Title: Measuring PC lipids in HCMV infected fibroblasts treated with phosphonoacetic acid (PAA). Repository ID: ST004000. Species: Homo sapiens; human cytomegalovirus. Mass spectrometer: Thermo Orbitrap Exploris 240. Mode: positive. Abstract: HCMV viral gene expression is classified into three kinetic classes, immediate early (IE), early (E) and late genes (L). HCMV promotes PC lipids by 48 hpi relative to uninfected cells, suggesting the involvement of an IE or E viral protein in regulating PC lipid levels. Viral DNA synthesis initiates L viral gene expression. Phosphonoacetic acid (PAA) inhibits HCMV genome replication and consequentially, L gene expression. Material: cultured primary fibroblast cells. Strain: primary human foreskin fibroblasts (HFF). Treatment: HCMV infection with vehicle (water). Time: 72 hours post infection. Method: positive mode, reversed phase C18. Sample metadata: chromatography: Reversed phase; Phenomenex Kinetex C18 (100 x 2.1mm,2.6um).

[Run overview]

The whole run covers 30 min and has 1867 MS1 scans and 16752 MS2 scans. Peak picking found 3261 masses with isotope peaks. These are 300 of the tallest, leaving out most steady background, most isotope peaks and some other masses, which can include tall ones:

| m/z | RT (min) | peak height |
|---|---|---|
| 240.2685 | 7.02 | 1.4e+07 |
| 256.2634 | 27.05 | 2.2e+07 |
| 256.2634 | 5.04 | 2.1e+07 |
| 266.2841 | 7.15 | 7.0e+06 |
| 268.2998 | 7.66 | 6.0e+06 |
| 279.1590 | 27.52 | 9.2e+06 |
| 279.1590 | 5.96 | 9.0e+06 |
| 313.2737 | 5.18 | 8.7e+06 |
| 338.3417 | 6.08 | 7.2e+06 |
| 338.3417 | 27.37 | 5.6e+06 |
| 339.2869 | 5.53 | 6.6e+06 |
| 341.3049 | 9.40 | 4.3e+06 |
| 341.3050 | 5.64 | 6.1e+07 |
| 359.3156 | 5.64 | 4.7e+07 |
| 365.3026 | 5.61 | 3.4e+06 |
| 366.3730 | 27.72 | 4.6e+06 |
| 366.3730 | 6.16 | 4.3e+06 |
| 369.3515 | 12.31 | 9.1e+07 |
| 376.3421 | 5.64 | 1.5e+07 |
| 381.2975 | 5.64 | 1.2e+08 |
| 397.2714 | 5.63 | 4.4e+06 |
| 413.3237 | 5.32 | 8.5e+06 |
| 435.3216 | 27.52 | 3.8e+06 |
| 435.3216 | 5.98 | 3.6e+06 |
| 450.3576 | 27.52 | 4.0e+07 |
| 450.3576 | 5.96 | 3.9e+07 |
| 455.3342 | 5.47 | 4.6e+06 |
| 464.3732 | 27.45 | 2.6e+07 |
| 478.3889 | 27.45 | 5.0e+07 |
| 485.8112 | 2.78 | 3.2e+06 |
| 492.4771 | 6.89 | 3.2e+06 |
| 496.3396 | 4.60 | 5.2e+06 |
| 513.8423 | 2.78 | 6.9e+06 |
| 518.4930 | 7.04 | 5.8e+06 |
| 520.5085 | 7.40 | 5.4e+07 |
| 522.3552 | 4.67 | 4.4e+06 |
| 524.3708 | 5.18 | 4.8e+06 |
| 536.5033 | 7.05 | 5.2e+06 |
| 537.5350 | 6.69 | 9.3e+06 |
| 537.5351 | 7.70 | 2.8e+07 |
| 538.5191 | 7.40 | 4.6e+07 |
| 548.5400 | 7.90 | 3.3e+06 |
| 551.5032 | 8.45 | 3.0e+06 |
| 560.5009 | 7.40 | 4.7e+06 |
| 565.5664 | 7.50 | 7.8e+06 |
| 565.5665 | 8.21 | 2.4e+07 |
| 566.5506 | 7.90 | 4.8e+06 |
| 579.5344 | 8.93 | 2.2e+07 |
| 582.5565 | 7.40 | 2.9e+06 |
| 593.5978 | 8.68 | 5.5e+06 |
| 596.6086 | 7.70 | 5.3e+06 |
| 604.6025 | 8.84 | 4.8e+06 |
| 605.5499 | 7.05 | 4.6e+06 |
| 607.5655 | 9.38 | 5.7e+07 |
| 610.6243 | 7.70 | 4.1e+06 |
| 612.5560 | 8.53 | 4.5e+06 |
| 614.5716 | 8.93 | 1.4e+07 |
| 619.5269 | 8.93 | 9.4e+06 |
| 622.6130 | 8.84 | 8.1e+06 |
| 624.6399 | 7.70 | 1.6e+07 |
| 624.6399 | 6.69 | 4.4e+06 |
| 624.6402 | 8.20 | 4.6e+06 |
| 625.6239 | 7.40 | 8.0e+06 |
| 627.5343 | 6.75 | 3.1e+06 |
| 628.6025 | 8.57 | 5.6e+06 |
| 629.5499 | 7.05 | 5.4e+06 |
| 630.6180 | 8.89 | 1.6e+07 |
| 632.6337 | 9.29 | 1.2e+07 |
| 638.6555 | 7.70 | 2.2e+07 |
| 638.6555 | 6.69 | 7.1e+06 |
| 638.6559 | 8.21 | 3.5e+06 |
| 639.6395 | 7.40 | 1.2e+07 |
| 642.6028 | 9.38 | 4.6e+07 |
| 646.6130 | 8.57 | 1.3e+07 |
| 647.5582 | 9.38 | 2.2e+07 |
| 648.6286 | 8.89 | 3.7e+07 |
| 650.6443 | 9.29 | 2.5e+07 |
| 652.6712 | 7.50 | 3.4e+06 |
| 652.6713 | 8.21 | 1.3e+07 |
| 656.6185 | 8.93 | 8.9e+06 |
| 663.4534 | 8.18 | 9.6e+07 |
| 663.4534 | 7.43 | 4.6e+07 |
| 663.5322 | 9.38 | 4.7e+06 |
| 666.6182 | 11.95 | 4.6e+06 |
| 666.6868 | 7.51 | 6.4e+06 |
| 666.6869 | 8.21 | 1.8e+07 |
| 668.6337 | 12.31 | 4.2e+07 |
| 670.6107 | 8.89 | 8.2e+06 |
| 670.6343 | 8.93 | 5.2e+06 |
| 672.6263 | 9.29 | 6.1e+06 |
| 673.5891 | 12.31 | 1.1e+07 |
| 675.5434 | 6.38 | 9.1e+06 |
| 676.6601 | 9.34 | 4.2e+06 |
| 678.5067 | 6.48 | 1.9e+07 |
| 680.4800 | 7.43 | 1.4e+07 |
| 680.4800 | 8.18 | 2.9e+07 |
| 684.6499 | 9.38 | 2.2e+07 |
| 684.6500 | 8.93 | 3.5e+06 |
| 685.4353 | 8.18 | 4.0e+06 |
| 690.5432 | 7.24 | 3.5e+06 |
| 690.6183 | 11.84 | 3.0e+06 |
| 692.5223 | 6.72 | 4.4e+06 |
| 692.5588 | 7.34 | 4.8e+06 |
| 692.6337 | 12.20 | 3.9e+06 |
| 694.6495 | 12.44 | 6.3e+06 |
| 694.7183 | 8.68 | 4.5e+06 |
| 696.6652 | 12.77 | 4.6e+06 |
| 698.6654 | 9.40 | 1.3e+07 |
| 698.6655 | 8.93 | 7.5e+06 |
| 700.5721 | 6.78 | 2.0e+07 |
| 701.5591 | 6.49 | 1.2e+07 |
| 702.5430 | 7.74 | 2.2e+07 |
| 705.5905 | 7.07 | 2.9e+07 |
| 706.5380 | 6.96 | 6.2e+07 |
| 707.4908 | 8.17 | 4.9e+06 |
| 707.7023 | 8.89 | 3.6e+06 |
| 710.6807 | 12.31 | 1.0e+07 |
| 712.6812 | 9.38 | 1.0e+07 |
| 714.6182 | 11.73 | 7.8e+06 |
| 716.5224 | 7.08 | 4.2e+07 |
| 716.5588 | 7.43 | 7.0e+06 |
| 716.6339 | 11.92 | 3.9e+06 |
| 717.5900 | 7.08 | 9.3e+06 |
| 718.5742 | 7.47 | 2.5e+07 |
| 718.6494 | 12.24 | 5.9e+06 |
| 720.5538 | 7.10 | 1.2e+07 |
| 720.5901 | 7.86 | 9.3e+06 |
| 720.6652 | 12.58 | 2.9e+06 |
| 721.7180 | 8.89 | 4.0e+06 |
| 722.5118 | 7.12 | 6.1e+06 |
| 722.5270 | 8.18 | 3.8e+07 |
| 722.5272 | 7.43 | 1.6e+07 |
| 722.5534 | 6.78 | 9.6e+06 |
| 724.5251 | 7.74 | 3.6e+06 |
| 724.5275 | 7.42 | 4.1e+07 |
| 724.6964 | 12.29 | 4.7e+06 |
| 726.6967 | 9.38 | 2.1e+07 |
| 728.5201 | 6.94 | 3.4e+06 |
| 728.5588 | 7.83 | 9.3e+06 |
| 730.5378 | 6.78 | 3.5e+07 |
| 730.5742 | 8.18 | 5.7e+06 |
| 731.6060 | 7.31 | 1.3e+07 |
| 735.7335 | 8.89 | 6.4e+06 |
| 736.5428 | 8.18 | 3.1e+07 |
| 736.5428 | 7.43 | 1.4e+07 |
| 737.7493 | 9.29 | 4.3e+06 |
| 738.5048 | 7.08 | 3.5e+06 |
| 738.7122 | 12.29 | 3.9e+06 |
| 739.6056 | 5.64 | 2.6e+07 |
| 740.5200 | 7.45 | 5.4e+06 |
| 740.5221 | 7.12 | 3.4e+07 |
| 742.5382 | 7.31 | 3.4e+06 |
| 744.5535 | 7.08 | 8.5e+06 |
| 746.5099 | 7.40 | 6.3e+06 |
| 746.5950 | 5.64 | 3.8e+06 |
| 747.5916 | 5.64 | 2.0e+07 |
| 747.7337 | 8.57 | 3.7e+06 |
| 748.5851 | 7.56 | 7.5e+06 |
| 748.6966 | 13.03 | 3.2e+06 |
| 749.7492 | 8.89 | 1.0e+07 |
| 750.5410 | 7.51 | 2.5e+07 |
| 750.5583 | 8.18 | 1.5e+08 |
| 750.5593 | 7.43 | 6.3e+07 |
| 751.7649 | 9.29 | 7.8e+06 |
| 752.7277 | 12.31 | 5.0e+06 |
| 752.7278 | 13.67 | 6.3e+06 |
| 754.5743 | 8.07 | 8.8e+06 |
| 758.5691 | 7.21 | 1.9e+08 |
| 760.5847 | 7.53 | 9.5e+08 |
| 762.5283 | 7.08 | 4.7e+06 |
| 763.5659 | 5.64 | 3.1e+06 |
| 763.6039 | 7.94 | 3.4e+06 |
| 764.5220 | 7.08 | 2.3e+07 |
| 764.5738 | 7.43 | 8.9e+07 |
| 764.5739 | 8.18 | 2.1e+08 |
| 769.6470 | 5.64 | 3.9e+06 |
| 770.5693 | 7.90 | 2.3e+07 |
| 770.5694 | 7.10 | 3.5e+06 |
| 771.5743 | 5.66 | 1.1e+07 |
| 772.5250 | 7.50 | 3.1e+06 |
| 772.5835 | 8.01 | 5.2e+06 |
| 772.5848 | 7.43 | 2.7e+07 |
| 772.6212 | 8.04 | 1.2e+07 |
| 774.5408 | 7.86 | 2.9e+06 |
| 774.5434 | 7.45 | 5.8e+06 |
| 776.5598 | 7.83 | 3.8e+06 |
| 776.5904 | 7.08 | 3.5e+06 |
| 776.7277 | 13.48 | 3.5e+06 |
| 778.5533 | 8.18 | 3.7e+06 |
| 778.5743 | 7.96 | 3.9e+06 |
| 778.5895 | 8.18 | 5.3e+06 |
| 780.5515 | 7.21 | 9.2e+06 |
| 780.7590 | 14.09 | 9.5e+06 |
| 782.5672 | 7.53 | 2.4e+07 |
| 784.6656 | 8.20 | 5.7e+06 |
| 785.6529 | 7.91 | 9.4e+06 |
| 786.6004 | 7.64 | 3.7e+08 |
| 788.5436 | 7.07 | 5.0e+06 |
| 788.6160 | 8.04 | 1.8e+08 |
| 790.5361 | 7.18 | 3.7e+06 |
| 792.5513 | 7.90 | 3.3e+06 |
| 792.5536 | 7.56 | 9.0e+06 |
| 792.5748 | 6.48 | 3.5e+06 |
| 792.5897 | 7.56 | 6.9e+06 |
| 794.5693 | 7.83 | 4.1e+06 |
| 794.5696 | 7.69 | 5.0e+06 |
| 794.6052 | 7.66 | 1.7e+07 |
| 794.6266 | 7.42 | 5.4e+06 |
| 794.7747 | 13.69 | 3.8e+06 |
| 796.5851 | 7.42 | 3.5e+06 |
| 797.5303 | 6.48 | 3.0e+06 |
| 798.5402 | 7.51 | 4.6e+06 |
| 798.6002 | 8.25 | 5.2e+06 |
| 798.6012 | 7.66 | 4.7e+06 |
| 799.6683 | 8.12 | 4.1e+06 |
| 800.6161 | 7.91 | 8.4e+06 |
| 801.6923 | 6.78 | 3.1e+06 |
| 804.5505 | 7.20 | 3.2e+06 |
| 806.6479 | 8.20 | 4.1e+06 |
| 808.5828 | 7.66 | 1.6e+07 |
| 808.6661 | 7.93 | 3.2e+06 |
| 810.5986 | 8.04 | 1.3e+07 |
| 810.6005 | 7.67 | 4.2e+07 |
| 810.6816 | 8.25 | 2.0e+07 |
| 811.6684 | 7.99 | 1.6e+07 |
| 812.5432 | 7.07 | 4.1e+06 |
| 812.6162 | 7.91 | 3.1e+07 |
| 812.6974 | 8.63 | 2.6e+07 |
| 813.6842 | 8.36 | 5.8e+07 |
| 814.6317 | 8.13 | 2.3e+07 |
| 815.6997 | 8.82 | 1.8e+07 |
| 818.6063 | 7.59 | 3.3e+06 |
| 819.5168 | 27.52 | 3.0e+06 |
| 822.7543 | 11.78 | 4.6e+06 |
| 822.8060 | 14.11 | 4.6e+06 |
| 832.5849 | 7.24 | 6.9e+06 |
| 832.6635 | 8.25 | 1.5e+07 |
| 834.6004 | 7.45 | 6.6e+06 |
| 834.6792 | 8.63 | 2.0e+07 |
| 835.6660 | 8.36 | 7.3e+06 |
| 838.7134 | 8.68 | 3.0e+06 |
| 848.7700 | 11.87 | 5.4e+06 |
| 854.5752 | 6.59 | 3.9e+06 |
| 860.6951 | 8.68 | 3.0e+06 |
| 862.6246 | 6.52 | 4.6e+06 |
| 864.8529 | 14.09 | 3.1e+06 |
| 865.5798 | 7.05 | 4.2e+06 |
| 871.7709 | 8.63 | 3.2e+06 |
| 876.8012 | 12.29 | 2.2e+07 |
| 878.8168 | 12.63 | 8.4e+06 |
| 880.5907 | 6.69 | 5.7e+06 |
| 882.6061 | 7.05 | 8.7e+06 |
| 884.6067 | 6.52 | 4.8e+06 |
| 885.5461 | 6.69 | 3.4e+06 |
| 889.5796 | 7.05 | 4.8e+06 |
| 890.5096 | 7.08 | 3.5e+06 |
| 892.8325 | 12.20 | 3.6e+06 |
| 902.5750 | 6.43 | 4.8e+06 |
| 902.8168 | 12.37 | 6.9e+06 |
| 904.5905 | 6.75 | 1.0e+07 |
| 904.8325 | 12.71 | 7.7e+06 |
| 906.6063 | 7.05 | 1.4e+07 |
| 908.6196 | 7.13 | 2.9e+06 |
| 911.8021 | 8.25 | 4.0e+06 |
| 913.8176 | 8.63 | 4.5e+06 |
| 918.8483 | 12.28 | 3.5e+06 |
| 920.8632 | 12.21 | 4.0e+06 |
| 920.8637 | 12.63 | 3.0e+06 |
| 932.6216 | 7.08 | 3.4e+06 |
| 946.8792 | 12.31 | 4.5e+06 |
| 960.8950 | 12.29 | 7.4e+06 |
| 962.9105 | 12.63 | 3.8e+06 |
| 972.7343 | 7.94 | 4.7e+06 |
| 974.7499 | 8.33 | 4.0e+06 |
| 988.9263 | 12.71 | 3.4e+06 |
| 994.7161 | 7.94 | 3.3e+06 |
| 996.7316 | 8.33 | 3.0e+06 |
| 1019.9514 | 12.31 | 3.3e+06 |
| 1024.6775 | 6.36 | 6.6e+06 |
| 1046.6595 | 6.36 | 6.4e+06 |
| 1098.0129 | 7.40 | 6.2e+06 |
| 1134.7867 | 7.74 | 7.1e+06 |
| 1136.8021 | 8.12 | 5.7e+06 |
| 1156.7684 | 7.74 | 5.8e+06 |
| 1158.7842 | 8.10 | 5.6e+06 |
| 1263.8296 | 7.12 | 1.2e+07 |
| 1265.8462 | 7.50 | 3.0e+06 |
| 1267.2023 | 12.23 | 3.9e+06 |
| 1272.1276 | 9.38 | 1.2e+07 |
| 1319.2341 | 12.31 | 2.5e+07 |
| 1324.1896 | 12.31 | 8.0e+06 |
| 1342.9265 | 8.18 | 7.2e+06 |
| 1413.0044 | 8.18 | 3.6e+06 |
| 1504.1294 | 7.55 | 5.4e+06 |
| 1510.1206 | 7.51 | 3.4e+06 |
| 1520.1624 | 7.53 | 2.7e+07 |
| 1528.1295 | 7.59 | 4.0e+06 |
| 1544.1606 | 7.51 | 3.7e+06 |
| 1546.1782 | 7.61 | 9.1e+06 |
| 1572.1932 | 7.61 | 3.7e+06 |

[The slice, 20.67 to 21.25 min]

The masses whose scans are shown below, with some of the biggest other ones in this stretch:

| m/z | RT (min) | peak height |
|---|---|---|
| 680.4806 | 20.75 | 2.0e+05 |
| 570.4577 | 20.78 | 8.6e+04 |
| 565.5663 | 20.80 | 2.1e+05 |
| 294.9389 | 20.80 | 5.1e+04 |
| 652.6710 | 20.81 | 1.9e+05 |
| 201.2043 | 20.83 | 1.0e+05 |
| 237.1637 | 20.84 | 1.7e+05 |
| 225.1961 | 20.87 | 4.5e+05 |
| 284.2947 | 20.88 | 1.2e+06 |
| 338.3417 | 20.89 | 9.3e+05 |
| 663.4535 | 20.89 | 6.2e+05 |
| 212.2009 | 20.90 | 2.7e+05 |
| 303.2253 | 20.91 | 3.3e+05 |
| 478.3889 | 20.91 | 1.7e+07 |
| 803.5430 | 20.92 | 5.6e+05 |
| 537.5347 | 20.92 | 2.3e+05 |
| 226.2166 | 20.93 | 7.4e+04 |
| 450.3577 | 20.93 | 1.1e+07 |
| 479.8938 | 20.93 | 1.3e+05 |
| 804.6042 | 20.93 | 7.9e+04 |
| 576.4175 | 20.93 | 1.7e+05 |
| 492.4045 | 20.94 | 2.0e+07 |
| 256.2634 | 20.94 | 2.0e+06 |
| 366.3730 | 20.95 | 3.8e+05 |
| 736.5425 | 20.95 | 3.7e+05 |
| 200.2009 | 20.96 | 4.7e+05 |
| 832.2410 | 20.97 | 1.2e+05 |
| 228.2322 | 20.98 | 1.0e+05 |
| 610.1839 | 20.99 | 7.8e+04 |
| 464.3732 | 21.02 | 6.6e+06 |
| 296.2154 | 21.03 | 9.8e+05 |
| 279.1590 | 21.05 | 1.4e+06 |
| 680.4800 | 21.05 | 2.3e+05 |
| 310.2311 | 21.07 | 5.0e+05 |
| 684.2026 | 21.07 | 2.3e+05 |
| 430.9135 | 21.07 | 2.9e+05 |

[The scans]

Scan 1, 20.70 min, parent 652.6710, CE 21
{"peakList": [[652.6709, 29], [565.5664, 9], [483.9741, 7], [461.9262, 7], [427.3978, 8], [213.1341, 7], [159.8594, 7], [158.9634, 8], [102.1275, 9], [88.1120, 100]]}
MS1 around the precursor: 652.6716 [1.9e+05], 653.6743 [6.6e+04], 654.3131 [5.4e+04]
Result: No confident match or formula.

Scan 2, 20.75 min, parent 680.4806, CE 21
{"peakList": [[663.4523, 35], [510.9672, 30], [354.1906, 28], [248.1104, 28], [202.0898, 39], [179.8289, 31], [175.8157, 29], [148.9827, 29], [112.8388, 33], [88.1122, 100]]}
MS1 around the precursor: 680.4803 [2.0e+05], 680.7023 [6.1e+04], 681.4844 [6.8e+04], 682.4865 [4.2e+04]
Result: Ion formula C42H67NO4P+; adduct and structure open. This ion alone may not settle the call. Some main peaks are unassigned, so the spectrum may be mixed.

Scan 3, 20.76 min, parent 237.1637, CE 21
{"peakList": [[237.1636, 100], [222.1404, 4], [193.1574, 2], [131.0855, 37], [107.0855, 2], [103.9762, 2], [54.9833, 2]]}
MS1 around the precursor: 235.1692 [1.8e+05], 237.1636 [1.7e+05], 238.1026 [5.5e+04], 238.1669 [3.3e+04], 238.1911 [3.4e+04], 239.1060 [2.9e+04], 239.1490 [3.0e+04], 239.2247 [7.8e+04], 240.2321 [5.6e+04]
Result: Ion formula C18H21+; adduct and structure open.

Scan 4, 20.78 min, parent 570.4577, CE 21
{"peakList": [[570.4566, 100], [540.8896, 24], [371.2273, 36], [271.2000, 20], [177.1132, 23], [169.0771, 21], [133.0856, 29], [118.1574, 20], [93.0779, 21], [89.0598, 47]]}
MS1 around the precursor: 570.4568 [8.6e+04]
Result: Ion formula probably C29H64NO9+. This spectrum alone may not be enough to confirm it.

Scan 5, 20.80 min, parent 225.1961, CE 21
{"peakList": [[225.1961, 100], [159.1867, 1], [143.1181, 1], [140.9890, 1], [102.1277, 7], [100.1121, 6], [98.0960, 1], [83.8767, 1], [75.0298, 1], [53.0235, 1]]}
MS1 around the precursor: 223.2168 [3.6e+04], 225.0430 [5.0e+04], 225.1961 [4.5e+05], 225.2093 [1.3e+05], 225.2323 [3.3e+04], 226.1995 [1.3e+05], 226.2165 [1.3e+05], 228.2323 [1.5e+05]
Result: Dicyclohexylurea, O=C(NC1CCCCC1)NC1CCCCC1; C13H24N2O, [M+H]+. No standard was run. Class: Organic carbonic acids and derivatives.
Structure candidates for C13H24N2O [M+H]+, most likely first:
0.90 Dicyclohexylurea, O=C(NC1CCCCC1)NC1CCCCC1
0.10 something else

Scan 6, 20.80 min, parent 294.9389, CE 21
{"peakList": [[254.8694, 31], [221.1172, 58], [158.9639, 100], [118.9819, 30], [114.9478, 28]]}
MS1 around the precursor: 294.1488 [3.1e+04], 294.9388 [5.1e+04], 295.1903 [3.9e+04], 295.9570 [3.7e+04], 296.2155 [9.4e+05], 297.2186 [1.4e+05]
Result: Reads as salt cluster ion.

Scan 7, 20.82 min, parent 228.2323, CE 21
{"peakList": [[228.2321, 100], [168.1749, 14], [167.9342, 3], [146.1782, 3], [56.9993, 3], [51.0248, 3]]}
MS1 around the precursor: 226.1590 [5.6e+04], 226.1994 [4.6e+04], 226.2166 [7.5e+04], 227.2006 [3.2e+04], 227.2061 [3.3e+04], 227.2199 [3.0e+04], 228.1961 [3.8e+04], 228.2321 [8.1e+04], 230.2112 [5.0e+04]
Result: Ion C14H30NO+, likely [M+H]+ of C14H29NO; structure open.

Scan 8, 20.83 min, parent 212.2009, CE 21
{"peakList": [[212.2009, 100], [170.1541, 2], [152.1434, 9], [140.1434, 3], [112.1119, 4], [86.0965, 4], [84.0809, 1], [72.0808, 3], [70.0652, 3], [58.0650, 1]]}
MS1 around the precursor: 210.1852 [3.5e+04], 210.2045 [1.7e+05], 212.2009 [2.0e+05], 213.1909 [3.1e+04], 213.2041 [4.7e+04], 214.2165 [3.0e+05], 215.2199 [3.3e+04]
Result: Ion formula C13H26NO+; adduct and structure open.

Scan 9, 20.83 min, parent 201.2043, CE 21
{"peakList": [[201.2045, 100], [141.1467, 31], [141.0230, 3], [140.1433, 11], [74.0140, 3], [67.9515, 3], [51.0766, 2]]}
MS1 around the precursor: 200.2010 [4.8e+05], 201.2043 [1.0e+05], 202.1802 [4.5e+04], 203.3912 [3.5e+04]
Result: Ion formula C12H26NO+; adduct and structure open. The selected precursor is its M+1 isotope peak.

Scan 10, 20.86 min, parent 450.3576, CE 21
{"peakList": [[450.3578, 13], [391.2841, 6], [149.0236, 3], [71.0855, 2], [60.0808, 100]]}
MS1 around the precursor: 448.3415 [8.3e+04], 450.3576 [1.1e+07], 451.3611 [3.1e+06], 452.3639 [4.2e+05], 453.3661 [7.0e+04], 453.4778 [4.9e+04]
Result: Ion formula C27H48NO4+; adduct and structure open.

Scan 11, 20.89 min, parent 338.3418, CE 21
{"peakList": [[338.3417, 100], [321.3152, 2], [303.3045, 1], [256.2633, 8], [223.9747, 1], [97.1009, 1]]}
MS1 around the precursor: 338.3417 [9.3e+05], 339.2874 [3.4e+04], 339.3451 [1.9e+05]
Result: Ion formula C22H44NO+; adduct and structure open.
Structure candidates for C22H43NO [M+H]+, most likely first:
0.10 N-cyclohexylhexadecanamide, CCCCCCCCCCCCCCCC(=O)NC1CCCCC1
0.90 something else

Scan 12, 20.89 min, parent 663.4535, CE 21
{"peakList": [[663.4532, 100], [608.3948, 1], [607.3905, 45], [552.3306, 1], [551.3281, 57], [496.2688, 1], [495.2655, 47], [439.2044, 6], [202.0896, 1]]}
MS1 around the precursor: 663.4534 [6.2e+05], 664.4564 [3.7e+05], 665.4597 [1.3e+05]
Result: Losses from the precursor: C4H8 to 607.3905. Likely Tris(2,4-di-tert-butylphenyl)phosphate, CC(C)(C)c1ccc(OP(=O)(Oc2ccc(C(C)(C)C)cc2C(C)(C)C)Oc2ccc(C(C)(C)C)cc2C(C)(C)C)c(C(C)(C)C)c1 (C42H63O4P, [M+H]+). Class: Organic phosphoric acids and derivatives.
Structure candidates for C42H63O4P [M+H]+, most likely first:
0.81 Tris(2,4-di-tert-butylphenyl)phosphate, CC(C)(C)c1ccc(OP(=O)(Oc2ccc(C(C)(C)C)cc2C(C)(C)C)Oc2ccc(C(C)(C)C)cc2C(C)(C)C)c(C(C)(C)C)c1
0.19 something else

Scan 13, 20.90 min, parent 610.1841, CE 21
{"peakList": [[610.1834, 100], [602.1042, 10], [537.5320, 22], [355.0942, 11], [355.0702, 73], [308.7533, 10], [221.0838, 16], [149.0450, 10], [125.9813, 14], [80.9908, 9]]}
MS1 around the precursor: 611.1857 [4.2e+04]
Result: Reads as siloxane background ion. This scan alone may not settle the call.

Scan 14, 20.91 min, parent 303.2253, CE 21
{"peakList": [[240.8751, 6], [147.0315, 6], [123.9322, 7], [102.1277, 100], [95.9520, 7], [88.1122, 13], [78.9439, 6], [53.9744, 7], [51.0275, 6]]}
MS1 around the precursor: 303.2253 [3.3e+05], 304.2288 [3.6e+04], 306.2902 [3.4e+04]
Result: Not annotated.

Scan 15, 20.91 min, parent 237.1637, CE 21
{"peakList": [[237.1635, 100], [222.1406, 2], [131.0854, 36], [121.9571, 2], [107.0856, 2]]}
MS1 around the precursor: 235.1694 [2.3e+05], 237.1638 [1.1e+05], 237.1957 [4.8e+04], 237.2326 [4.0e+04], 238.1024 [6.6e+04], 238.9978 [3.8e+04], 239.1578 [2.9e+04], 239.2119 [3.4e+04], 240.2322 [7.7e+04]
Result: Ion formula C18H21+; adduct and structure open.
Structure candidates, most likely first:
0.08 1,1-bis(3,5-dimethylphenyl)ethanol, Cc1cc(C)cc(C(C)(O)c2cc(C)cc(C)c2)c1 as [M+H-H2O]+
0.05 4-[1-(3,4-dimethylphenyl)ethenyl]-1,2-dimethylbenzene, C=C(c1ccc(C)c(C)c1)c1ccc(C)c(C)c1 as [M+H]+
0.04 1-[1-(3,5-dimethylphenyl)ethenyl]-3,5-dimethylbenzene, C=C(c1cc(C)cc(C)c1)c1cc(C)cc(C)c1 as [M+H]+
0.03 1,1-bis(2,5-dimethylphenyl)ethanol, Cc1ccc(C)c(C(C)(O)c2cc(C)ccc2C)c1 as [M+H-H2O]+
0.80 something else

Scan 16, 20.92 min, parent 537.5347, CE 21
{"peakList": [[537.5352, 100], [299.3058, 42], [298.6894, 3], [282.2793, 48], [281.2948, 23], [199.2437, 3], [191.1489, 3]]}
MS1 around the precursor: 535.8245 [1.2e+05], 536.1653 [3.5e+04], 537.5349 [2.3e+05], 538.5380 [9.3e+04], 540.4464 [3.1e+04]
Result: Ion formula C34H69N2O2+; adduct and structure open. Class: Fatty Acyls.

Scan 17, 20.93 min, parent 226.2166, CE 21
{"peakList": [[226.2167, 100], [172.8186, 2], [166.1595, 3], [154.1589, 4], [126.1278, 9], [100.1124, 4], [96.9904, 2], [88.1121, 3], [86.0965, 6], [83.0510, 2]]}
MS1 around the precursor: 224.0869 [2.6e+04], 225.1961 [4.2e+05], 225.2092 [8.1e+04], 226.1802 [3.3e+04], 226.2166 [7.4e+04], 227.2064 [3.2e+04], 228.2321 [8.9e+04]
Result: Ion formula probably C14H28NO+.

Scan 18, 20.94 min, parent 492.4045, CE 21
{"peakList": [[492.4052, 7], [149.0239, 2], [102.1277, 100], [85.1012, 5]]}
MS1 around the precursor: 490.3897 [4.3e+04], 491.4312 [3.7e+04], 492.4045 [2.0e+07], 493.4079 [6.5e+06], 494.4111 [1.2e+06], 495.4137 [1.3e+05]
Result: Ion formula probably C30H54NO4+.

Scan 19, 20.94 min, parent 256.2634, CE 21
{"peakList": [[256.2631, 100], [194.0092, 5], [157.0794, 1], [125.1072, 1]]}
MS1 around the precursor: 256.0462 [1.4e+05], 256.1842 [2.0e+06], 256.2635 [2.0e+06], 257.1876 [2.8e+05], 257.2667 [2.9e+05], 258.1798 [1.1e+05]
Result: Ion formula C16H34NO+; adduct and structure open. Possibly formed in the source. The spectrum may be mixed.

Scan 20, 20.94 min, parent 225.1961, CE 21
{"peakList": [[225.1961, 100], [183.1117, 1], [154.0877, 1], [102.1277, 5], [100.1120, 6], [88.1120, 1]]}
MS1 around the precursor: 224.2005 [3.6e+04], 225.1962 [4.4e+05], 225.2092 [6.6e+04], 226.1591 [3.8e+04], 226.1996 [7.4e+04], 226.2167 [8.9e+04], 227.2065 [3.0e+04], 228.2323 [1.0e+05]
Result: Dicyclohexylurea, O=C(NC1CCCCC1)NC1CCCCC1; C13H24N2O, [M+H]+. No standard was run. Class: Organic carbonic acids and derivatives.
Structure candidates for C13H24N2O [M+H]+, most likely first:
0.92 Dicyclohexylurea, O=C(NC1CCCCC1)NC1CCCCC1
0.08 something else

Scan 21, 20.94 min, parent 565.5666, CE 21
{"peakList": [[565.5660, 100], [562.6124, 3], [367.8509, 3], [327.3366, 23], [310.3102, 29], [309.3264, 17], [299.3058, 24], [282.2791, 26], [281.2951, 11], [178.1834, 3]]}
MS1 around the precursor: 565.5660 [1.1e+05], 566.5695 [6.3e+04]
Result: Likely N-[2-(hexadecanoylamino)ethyl]octadecanamide, CCCCCCCCCCCCCCCCCC(=O)NCCNC(=O)CCCCCCCCCCCCCCC or a close isomer (C36H72N2O2, [M+H]+).

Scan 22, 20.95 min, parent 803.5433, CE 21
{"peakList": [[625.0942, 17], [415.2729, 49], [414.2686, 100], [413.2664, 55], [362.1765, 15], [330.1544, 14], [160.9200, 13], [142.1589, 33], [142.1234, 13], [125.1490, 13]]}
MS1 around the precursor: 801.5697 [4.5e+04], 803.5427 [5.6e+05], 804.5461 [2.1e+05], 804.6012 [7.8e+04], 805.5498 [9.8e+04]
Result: Ion formula probably C48H76NaO8+. Some main peaks are unassigned, so the spectrum may be mixed.

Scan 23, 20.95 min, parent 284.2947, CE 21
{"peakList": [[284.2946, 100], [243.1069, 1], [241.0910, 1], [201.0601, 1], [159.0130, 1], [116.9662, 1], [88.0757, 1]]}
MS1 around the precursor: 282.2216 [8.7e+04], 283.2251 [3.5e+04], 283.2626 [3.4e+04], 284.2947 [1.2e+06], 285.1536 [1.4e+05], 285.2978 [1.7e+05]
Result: Ion formula C18H38NO+; adduct and structure open. Possibly formed in the source.

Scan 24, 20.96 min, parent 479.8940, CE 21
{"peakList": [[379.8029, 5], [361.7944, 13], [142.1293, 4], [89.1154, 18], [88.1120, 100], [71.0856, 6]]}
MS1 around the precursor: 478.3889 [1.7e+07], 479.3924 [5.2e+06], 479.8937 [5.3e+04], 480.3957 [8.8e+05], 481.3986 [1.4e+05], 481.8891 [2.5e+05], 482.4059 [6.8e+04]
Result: No annotation. The spectrum may be mixed.

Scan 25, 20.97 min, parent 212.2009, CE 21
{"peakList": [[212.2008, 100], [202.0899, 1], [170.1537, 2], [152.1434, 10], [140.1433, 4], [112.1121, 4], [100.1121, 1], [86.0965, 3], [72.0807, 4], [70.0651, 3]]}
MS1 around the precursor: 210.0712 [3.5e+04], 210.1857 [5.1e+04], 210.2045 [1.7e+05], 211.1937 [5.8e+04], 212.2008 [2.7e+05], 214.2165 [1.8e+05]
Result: Ion formula C13H26NO+; adduct and structure open.

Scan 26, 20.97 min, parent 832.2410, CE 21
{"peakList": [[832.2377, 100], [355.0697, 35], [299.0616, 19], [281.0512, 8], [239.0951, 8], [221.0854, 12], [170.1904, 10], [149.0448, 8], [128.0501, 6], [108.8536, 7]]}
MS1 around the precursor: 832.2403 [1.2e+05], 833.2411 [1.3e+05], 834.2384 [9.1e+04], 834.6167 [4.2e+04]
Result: Unassigned.

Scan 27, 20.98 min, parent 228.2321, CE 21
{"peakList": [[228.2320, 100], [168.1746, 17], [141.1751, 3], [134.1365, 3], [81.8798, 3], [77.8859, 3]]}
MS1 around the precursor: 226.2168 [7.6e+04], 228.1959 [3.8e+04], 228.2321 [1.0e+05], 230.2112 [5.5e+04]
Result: Ion formula probably C14H30NO+.

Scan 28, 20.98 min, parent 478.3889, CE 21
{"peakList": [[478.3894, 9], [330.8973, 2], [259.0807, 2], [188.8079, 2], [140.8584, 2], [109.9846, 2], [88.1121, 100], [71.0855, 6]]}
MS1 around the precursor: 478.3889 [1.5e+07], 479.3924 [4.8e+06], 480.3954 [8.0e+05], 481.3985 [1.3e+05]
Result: Ion formula probably C29H52NO4+. Class: Steroids and steroid derivatives.

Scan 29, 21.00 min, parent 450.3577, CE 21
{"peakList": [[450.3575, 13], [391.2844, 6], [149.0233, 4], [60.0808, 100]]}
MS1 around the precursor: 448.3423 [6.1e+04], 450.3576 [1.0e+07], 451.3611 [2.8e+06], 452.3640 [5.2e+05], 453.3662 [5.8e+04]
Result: Ion formula C27H48NO4+; adduct and structure open.

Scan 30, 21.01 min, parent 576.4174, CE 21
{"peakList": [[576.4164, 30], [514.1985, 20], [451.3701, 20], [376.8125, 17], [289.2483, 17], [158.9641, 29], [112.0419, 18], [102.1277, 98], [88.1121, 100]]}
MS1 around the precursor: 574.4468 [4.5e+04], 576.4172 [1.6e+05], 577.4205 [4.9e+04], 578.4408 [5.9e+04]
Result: Unknown.

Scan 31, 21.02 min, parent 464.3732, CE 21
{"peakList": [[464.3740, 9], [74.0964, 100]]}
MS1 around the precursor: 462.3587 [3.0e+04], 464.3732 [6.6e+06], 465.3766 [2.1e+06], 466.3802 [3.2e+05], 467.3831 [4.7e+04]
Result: Ion formula probably C28H50NO4+.

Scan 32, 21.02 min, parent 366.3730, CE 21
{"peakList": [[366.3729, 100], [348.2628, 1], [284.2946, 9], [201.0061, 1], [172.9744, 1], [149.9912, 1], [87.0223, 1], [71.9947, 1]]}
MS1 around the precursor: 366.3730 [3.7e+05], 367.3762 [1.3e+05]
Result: Ion formula probably C24H48NO+.
Structure candidates for C24H47NO [M+H]+, most likely first:
0.12 N-cyclohexyloctadecanamide, CCCCCCCCCCCCCCCCCC(=O)NC1CCCCC1
0.88 something else

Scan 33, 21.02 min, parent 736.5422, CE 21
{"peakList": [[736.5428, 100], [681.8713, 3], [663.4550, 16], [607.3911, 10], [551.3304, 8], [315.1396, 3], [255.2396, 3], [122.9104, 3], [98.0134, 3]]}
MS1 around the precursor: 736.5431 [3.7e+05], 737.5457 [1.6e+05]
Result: Ion formula probably C51H71NNaO+. This scan alone may not settle the call.

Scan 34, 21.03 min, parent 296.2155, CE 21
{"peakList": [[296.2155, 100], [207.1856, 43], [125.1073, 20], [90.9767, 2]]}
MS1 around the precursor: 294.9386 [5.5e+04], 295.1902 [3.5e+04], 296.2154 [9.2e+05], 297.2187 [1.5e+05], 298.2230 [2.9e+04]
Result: Candidate ion formulas, none certain: C16H30N3S+, score 0.82. Top candidate: [M+H]+ of C16H29N3S.

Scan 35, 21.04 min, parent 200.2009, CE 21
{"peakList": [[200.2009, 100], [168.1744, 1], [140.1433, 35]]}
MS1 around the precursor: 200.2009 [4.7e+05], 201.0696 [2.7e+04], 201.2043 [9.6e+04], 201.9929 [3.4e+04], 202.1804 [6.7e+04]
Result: Ion C12H26NO+, likely [M+H]+ of C12H25NO; structure open.

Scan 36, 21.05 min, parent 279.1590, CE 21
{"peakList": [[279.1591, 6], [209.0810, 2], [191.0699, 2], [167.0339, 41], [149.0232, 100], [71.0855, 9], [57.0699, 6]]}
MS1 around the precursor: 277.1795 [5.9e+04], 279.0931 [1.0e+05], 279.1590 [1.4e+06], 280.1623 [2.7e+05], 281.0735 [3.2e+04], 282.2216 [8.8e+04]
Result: [M+H]+ of C16H22O4; best candidate, uncertain: MEHP, CCCCC(CC)COC(=O)c1ccccc1C(=O)O. Class: Benzene and substituted derivatives.
Structure candidates for C16H22O4 [M+H]+, most likely first:
0.67 MEHP, CCCCC(CC)COC(=O)c1ccccc1C(=O)O
0.04 Octyl hydrogen phthalate, CCCCCCCCOC(=O)c1ccccc1C(=O)O
0.29 something else

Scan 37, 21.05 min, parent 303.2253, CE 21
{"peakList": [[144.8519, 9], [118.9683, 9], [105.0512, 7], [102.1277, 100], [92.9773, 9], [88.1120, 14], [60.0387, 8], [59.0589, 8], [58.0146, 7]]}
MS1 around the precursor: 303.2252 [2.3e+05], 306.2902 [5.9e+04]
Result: Not annotated.

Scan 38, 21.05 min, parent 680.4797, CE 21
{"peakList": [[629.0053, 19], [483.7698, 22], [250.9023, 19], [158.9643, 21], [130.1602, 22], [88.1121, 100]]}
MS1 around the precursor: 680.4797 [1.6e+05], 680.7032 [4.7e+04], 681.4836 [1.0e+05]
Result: Ion formula C42H67NO4P+; adduct and structure open. This ion alone may not settle the call.

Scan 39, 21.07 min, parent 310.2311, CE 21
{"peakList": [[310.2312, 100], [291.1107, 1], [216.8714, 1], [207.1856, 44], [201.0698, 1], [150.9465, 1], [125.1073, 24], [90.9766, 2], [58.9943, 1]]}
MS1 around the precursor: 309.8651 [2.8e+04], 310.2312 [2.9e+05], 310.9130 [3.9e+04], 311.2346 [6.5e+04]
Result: Ion formula probably C17H32N3S+.
Structure candidates for C17H31N3S [M+H]+, most likely first:
0.46 N,N'-dicyclohexylthiomorpholine-4-carboximidamide, C1CCC(N=C(NC2CCCCC2)N2CCSCC2)CC1
0.54 something else

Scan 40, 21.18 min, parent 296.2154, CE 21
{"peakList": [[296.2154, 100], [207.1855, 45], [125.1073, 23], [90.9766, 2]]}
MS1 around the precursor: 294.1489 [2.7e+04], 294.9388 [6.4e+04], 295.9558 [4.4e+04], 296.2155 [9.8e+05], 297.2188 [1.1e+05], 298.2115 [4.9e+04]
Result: Candidate ion formulas, none certain: C16H30N3S+, score 0.88. Top candidate: [M+H]+ of C16H29N3S.

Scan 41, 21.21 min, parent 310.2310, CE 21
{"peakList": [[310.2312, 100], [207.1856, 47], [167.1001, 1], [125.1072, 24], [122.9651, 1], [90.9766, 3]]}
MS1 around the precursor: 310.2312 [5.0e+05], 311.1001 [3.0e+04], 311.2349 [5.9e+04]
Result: Ion formula probably C17H32N3S+.
Structure candidates for C17H31N3S [M+H]+, most likely first:
0.46 N,N'-dicyclohexylthiomorpholine-4-carboximidamide, C1CCC(N=C(NC2CCCCC2)N2CCSCC2)CC1
0.54 something else

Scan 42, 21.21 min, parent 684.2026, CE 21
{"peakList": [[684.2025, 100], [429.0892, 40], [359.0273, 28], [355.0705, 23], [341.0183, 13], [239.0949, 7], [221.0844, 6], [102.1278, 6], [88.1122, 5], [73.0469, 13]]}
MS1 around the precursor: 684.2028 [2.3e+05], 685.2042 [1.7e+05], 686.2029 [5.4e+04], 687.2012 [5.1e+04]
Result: Reads as siloxane background ion.

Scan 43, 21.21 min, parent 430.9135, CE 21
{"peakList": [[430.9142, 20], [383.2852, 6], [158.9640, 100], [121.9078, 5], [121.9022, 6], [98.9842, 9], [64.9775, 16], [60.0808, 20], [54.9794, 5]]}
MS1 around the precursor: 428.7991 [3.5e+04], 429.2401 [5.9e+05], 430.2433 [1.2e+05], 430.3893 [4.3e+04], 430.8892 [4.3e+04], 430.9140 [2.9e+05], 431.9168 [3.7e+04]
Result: Reads as salt cluster ion. This scan alone may not settle the call.

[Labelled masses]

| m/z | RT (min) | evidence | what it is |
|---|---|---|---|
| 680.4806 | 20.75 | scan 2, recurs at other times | probably C42H67NO4P+ (the spectrum may be mixed) (perhaps background, or a peak's tail) |
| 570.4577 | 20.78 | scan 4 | tentatively C29H64NO9+ |
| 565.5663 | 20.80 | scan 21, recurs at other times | likely N-[2-(hexadecanoylamino)ethyl]octadecanamide or an isomer, C36H72N2O2 [M+H]+, usually a lab contaminant (perhaps background, or a peak's tail) |
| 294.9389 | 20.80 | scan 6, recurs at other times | probably a salt cluster ion (perhaps background, or a peak's tail) |
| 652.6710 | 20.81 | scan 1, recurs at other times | not assigned (perhaps background, or a peak's tail) |
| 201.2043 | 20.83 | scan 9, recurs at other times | perhaps an isotope peak of C12H26NO+ (perhaps background, or a peak's tail) |
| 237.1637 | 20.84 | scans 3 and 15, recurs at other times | C18H21+ (perhaps background, or a peak's tail) |
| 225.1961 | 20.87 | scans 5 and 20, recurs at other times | Dicyclohexylurea, C13H24N2O [M+H]+, usually a lab contaminant (perhaps background, or a peak's tail) |
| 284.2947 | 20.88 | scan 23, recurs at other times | probably C18H38NO+ (perhaps background, or a peak's tail) |
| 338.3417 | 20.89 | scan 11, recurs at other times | C22H44NO+ (perhaps background, or a peak's tail) |
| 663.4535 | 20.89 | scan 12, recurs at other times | likely Tris(2,4-di-tert-butylphenyl)phosphate, C42H63O4P [M+H]+, usually a lab contaminant (perhaps background, or a peak's tail) |
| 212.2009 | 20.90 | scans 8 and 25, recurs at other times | C13H26NO+ (perhaps background, or a peak's tail) |
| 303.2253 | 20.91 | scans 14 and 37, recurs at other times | not assigned (perhaps background, or a peak's tail) |
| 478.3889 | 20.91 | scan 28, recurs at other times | tentatively C29H52NO4+ (perhaps background, or a peak's tail) |
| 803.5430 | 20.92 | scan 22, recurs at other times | tentatively C48H76NaO8+ (the spectrum may be mixed) (perhaps background, or a peak's tail) |
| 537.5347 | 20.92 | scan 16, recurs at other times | C34H69N2O2+ (perhaps background, or a peak's tail) |
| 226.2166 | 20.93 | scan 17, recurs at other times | tentatively C14H28NO+ (perhaps background, or a peak's tail) |
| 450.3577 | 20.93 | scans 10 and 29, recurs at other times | C27H48NO4+ (perhaps background, or a peak's tail) |
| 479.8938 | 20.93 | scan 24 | not assigned |
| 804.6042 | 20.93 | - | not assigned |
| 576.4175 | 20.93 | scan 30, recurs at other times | not assigned (perhaps background, or a peak's tail) |
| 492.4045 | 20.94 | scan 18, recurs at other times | tentatively C30H54NO4+ (perhaps background, or a peak's tail) |
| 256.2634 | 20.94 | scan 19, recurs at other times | probably C16H34NO+ (the spectrum may be mixed) (perhaps background, or a peak's tail) |
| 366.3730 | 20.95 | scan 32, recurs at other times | tentatively C24H48NO+ (perhaps background, or a peak's tail) |
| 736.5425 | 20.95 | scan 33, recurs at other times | tentatively C51H71NNaO+ (perhaps background, or a peak's tail) |
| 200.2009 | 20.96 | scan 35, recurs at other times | probably C12H25NO [M+H]+ (perhaps background, or a peak's tail) |
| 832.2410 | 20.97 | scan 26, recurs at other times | not assigned (perhaps background, or a peak's tail) |
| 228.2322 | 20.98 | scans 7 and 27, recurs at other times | probably C14H29NO [M+H]+ (perhaps background, or a peak's tail) |
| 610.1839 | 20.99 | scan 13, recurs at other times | probably a siloxane background ion (perhaps background, or a peak's tail) |
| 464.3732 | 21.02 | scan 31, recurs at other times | tentatively C28H50NO4+ (perhaps background, or a peak's tail) |
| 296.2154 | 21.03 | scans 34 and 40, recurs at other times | not assigned (perhaps background, or a peak's tail) |
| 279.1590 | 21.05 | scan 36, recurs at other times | tentatively MEHP, C16H22O4 [M+H]+, usually a lab contaminant (perhaps background, or a peak's tail) |
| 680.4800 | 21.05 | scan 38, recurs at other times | probably C42H67NO4P+ (perhaps background, or a peak's tail) |
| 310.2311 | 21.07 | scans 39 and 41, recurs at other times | tentatively C17H32N3S+ (perhaps background, or a peak's tail) |
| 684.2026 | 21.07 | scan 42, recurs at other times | probably a siloxane background ion (perhaps background, or a peak's tail) |
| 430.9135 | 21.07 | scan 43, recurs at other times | probably a salt cluster ion (perhaps background, or a peak's tail) |